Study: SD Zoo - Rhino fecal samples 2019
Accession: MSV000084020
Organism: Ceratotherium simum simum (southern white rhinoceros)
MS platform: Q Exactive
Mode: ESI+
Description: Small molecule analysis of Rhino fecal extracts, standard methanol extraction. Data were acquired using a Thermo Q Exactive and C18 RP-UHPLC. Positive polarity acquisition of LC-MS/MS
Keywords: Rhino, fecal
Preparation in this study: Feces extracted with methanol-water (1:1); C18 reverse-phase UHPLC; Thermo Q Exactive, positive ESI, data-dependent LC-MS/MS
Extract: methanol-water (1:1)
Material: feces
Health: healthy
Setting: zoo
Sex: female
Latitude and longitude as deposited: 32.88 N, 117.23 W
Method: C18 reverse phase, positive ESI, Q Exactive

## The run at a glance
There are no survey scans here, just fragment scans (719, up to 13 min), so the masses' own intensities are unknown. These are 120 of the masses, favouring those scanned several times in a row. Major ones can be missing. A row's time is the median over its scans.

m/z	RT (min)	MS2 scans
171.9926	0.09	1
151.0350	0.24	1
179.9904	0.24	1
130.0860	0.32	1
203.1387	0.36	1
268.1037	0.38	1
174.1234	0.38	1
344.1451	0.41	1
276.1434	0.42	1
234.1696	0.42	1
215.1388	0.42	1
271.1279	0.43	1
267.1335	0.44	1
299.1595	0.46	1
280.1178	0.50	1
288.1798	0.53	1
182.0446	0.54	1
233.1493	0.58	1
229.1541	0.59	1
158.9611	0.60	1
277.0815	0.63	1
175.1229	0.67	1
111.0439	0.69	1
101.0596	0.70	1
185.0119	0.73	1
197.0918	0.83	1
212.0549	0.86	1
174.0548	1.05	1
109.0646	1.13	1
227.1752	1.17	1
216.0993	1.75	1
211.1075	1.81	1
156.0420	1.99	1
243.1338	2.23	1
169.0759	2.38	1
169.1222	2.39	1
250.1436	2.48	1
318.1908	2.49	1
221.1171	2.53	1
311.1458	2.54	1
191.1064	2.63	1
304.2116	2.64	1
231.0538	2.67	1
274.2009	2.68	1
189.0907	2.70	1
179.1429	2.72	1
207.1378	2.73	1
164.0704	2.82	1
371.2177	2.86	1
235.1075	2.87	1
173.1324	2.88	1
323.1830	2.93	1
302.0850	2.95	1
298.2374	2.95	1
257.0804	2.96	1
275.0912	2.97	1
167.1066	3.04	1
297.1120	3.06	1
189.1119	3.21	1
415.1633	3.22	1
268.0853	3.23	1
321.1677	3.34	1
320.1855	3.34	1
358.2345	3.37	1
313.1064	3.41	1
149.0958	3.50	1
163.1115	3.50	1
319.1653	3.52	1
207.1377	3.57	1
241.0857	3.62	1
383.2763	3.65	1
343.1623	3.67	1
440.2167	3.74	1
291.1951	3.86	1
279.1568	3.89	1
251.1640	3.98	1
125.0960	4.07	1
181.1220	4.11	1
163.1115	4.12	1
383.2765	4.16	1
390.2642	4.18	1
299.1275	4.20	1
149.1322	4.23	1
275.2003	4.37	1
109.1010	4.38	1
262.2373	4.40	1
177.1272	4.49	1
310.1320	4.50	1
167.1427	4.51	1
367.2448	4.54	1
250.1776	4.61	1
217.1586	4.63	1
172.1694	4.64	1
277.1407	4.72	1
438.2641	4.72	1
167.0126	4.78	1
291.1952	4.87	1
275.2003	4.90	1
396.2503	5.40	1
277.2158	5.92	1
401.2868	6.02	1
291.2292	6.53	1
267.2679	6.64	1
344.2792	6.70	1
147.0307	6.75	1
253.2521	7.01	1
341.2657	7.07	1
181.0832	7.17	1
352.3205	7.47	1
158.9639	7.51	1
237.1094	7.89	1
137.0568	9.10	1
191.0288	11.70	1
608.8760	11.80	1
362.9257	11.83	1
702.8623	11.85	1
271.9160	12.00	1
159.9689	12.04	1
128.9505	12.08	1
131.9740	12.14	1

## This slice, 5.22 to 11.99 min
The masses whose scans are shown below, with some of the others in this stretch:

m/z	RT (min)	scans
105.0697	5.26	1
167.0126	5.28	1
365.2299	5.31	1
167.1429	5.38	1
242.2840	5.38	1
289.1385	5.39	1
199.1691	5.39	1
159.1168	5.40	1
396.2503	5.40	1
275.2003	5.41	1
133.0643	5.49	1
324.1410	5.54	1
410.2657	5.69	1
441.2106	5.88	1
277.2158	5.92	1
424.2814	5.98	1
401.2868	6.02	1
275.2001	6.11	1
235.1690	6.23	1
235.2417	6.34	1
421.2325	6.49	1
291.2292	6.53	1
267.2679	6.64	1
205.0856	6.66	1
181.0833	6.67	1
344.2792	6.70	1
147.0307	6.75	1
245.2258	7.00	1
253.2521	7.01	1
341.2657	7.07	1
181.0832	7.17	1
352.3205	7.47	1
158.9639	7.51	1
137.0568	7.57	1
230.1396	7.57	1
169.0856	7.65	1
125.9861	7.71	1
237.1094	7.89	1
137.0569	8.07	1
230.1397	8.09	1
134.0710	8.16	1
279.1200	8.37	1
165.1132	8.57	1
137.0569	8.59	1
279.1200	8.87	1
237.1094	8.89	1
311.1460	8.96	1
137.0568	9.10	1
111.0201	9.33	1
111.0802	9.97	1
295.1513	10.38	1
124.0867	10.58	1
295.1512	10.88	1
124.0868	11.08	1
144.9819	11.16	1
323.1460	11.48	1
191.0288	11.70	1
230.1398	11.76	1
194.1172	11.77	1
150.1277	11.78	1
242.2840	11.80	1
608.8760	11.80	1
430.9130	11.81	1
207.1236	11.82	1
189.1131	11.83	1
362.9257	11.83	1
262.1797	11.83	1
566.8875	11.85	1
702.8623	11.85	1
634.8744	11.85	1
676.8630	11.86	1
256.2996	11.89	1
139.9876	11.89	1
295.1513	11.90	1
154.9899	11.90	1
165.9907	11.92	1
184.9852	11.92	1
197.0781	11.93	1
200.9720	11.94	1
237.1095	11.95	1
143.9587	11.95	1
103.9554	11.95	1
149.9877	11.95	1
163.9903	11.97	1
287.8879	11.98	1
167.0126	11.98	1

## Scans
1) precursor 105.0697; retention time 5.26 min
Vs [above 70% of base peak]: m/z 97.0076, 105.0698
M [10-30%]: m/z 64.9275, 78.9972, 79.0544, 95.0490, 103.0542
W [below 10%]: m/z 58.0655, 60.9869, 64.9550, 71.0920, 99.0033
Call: Ion formula C8H9+; adduct and structure open.

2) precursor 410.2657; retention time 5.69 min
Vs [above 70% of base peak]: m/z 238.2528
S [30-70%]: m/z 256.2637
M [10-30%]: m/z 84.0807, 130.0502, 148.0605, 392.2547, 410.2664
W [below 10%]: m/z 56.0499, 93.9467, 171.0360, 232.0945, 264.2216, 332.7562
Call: Ion formula C19H41NO6P+; adduct and structure open. Likely class: Glycerophospholipids.
Peaks: m/z 56.0499 C3H6N+; m/z 84.0807 C5H10N+; m/z 130.0502 C5H8NO3+; m/z 232.0945 C6H19NO6P+; m/z 238.2528 C16H32N+; m/z 256.2637 C16H34NO+; m/z 392.2547 C19H39NO5P+; m/z 410.2664 C19H41NO6P+ precursor

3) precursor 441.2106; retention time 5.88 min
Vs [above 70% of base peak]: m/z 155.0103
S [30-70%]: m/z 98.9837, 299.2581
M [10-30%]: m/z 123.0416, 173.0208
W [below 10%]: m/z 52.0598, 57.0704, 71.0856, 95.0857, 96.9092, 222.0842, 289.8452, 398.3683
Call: Small ions: 95.0857 C7H11+, 71.0856 C5H11+.

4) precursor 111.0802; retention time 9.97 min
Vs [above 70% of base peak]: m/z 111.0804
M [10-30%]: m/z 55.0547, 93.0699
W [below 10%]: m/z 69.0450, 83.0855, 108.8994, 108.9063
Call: C7H11O+; most likely C7H10O as [M+H]+. No structure assigned.
Peaks: m/z 55.0547 C4H7+; m/z 83.0855 C6H11+; m/z 93.0699 C7H9+; m/z 111.0804 C7H11O+ precursor

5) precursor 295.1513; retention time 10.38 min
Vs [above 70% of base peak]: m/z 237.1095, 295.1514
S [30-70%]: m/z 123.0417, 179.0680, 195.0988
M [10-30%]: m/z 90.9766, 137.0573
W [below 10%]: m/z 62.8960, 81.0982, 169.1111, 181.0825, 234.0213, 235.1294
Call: C14H24NaO5+; most likely C14H24O5 as [M+Na]+. No structure assigned.
Ranked candidates for C14H24O5 [M+Na]+: CC(CC1COC(C)(C)O1)C1OC(C)(C)OC1C=O, p=10%; CC=CC1OC(C)(C)OC1C(O)C1COC(C)(C)O1, p=5%; none of these, p=85%
Peaks: m/z 123.0417 C5H8NaO2+; m/z 137.0573 C6H10NaO2+; m/z 179.0680 C8H12NaO3+; m/z 181.0825 C8H14NaO3+; m/z 195.0988 C9H16NaO3+; m/z 235.1294 C12H20NaO3+; m/z 237.1095 C11H18NaO4+; m/z 295.1514 C14H24NaO5+ precursor

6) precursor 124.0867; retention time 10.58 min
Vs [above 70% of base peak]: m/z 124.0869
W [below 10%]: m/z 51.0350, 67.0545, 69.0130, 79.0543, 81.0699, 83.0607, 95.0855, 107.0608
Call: Ion formula C6H10N3+; adduct and structure open.

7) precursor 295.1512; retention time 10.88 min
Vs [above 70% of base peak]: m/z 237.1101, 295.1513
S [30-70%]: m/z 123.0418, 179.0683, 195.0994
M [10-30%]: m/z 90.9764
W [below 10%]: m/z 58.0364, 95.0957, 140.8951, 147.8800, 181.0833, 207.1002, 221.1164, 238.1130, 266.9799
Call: C14H24NaO5+; most likely C14H24O5 as [M+Na]+. No structure assigned.
Ranked candidates for C14H24O5 [M+Na]+: CC(CC1COC(C)(C)O1)C1OC(C)(C)OC1C=O, p=10%; CC=CC1OC(C)(C)OC1C(O)C1COC(C)(C)O1, p=5%; none of these, p=85%
Peaks: m/z 123.0418 C5H8NaO2+; m/z 179.0683 C8H12NaO3+; m/z 181.0833 C8H14NaO3+; m/z 195.0994 C9H16NaO3+; m/z 221.1164 C13H17O3+; m/z 237.1101 C11H18NaO4+; m/z 295.1513 C14H24NaO5+ precursor

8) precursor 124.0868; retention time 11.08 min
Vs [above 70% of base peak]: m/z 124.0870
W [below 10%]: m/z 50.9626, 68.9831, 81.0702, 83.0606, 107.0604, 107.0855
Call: Ion formula C6H10N3+; adduct and structure open.

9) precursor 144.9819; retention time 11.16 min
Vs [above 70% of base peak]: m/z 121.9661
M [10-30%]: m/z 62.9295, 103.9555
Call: Likely inorganic or metal-containing ion.

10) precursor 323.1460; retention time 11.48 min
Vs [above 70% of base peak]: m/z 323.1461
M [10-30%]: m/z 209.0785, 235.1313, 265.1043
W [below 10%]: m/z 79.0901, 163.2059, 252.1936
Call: Tentative composition C15H24NaO6+.
Peaks: m/z 209.0785 C9H14NaO4+; m/z 235.1313 C12H20NaO3+; m/z 265.1043 C12H18NaO5+; m/z 323.1461 C15H24NaO6+ precursor

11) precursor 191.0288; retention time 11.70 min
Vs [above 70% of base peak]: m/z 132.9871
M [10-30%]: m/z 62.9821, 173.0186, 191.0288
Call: Likely inorganic or metal-containing ion.

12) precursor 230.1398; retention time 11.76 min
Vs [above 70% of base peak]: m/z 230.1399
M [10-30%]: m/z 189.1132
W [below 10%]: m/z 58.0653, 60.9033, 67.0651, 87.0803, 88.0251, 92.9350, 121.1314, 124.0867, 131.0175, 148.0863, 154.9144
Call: Ion formula C12H16N5+; adduct and structure open. A better scan would help confirm this.
Peaks: m/z 58.0653 C3H8N+; m/z 124.0867 C6H10N3+; m/z 148.0863 C8H10N3+; m/z 189.1132 C10H13N4+; m/z 230.1399 C12H16N5+ precursor

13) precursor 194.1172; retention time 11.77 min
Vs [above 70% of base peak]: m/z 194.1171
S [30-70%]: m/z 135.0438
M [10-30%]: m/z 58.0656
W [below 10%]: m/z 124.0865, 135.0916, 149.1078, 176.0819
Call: Tentatively (4-carboxyphenyl)methyl-trimethylazanium, C[N+](C)(C)Cc1ccc(C(=O)O)cc1 (C11H16NO2, [M]+).
Ranked candidates for C11H16NO2 [M]+: (4-carboxyphenyl)methyl-trimethylazanium, C[N+](C)(C)Cc1ccc(C(=O)O)cc1, p=56%; (3-carboxyphenyl)methyl-trimethylazanium, C[N+](C)(C)Cc1cccc(C(=O)O)c1, p=6%; none of these, p=38%
Peaks: m/z 58.0656 C3H8N+; m/z 135.0438 C8H7O2+; m/z 194.1171 C11H16NO2+ precursor

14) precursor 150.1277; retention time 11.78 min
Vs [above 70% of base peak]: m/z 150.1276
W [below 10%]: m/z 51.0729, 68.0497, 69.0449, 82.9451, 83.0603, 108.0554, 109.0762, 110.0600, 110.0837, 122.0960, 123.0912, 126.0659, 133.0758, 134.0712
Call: Ion formula C10H16N+; adduct and structure open.

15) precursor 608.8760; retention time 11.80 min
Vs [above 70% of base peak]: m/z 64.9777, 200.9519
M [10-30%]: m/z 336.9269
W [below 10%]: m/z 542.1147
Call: Likely inorganic or metal-containing ion.

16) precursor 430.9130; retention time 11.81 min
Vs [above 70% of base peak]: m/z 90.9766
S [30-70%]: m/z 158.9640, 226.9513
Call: Likely salt cluster ion.

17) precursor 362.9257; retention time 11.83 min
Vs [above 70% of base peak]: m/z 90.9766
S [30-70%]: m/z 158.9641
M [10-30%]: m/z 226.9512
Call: Likely salt cluster ion.

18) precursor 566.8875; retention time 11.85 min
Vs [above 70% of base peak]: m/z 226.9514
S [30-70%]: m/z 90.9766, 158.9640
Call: Likely salt cluster ion.

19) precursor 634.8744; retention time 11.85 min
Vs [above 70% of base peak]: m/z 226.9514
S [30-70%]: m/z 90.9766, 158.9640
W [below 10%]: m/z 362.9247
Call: Likely salt cluster ion.

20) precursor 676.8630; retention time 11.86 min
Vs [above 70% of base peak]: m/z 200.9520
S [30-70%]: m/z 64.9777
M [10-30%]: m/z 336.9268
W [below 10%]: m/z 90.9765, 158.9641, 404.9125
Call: Likely inorganic or metal-containing ion.

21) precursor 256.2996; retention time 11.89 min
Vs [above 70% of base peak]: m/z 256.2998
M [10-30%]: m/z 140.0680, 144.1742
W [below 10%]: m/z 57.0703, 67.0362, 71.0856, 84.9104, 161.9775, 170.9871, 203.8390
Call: Tentative composition C17H38N+. A better scan would help confirm this.

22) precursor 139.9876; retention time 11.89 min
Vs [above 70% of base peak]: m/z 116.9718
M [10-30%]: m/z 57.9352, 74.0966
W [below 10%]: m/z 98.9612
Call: Likely inorganic or metal-containing ion. A better scan would help confirm this.

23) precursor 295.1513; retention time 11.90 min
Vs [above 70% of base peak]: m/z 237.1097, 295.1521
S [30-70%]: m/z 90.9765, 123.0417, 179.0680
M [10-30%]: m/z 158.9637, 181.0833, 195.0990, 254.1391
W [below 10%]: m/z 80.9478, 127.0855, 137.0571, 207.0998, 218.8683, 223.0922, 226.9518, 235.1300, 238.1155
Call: Tentative composition C14H24NaO5+.
Peaks: m/z 123.0417 C5H8NaO2+; m/z 137.0571 C6H10NaO2+; m/z 179.0680 C8H12NaO3+; m/z 181.0833 C8H14NaO3+; m/z 195.0990 C9H16NaO3+; m/z 207.0998 C10H16NaO3+; m/z 235.1300 C12H20NaO3+; m/z 237.1097 C11H18NaO4+; m/z 295.1521 C14H24NaO5+ precursor

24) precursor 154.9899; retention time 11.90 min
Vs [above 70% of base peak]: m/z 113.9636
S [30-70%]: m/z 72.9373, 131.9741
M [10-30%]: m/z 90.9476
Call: Likely inorganic or metal-containing ion.

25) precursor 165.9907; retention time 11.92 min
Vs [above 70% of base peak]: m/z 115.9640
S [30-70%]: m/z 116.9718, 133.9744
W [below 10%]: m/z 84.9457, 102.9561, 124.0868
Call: Likely inorganic or metal-containing ion.

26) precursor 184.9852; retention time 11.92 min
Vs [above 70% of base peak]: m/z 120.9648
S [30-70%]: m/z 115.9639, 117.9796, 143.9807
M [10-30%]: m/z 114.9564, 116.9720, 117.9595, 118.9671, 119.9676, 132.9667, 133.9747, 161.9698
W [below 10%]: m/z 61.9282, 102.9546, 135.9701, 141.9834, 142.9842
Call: Likely inorganic or metal-containing ion.

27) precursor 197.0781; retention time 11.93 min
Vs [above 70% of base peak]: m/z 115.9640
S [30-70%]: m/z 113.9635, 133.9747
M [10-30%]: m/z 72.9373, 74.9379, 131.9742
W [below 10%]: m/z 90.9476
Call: Likely inorganic or metal-containing ion.

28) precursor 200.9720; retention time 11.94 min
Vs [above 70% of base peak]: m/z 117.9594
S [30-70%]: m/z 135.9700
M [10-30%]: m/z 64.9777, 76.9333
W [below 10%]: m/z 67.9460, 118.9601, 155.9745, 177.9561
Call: Likely inorganic or metal-containing ion.

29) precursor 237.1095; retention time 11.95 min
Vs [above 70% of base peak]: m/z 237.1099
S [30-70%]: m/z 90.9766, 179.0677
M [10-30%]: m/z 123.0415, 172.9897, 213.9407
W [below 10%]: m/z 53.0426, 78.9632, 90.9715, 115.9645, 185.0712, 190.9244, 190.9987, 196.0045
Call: C11H18NaO4+; most likely C11H18O4 as [M+Na]+. No structure assigned.

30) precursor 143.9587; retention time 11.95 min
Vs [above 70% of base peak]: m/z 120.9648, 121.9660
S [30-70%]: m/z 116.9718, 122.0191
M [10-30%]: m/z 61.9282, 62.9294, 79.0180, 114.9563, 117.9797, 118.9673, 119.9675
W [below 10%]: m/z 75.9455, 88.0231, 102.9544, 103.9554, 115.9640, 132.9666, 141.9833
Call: Likely inorganic or metal-containing ion.

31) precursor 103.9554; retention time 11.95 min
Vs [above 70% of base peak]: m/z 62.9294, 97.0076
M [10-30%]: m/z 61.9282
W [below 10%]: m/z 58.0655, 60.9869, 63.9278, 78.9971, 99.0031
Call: Likely inorganic or metal-containing ion.

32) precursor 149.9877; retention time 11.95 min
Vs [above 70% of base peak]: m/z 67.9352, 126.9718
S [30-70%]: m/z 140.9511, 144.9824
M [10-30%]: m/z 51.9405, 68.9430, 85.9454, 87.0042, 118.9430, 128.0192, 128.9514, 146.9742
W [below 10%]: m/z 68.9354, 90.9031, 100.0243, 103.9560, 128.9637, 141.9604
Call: Likely inorganic or metal-containing ion.

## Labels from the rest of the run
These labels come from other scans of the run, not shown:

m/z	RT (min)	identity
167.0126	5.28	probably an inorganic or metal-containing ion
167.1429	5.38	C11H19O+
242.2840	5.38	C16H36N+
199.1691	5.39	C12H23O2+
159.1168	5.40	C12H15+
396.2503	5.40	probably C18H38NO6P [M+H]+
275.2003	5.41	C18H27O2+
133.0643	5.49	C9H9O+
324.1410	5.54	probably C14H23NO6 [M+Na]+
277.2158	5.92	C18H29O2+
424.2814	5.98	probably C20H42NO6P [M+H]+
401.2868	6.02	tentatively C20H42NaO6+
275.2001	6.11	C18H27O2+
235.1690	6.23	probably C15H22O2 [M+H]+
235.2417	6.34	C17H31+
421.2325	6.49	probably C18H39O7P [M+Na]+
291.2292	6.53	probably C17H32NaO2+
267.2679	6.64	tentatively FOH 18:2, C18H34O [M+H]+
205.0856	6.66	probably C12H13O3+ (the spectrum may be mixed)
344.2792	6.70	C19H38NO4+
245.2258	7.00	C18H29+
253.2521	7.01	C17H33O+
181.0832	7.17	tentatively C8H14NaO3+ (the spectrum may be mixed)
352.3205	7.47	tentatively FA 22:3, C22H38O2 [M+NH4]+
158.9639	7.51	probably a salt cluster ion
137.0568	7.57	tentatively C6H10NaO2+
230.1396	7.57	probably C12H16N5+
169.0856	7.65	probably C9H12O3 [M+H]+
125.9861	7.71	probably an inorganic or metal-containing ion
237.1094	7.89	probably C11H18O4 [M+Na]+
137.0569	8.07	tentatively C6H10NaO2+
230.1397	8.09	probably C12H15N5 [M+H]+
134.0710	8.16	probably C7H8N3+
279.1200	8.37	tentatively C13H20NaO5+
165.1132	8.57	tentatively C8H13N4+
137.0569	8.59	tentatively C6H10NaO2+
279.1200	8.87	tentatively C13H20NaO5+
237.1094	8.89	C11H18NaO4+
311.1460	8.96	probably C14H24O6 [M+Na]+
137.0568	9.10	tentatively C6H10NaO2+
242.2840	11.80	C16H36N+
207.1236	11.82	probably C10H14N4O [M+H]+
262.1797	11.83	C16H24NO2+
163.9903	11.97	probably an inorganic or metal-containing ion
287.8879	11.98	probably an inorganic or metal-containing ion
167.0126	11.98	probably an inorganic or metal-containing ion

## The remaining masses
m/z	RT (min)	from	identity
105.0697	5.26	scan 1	probably C8H9+
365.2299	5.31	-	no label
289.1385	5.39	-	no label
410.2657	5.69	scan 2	C19H41NO6P+
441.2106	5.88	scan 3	no label
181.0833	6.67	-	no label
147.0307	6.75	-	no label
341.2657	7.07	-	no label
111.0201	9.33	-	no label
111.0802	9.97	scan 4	probably C7H10O [M+H]+
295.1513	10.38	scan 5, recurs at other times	probably C14H24O5 [M+Na]+ (perhaps background, or a peak's tail)
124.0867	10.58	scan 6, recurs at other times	probably C6H10N3+ (perhaps background, or a peak's tail)
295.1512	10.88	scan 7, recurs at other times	probably C14H24O5 [M+Na]+ (perhaps background, or a peak's tail)
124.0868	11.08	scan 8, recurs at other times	probably C6H10N3+ (perhaps background, or a peak's tail)
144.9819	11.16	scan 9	probably an inorganic or metal-containing ion
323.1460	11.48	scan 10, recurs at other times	tentatively C15H24NaO6+ (perhaps background, or a peak's tail)
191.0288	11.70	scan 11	probably an inorganic or metal-containing ion
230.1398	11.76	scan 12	probably C12H16N5+
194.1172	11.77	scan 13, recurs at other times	tentatively (4-carboxyphenyl)methyl-trimethylazanium, C11H16NO2 [M]+, usually a lab contaminant (perhaps background, or a peak's tail)
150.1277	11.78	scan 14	probably C10H16N+
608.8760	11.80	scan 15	probably an inorganic or metal-containing ion
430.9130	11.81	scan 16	probably a salt cluster ion
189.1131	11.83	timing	probably [M+H-H2O]+ of the molecule that gives 207.1236 (C10H14N4O)
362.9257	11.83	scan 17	probably a salt cluster ion
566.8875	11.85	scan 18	probably a salt cluster ion
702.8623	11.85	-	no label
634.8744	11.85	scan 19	probably a salt cluster ion
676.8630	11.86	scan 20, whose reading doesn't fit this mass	no label
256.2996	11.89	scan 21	tentatively C17H38N+
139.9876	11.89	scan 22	probably an inorganic or metal-containing ion
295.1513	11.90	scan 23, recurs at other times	tentatively C14H24NaO5+ (perhaps background, or a peak's tail)
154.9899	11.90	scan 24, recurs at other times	probably an inorganic or metal-containing ion (perhaps background, or a peak's tail)
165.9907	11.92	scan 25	probably an inorganic or metal-containing ion
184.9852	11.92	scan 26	probably an inorganic or metal-containing ion
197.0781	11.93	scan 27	probably an inorganic or metal-containing ion
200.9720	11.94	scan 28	probably an inorganic or metal-containing ion
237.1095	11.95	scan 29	probably C11H18O4 [M+Na]+
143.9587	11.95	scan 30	probably an inorganic or metal-containing ion
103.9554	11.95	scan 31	probably an inorganic or metal-containing ion
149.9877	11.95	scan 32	probably an inorganic or metal-containing ion

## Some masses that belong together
- At 11.82 min, 2 masses probably come from one molecule, C10H14N4O: 207.1236 [M+H]+ and 189.1131 [M+H-H2O]+.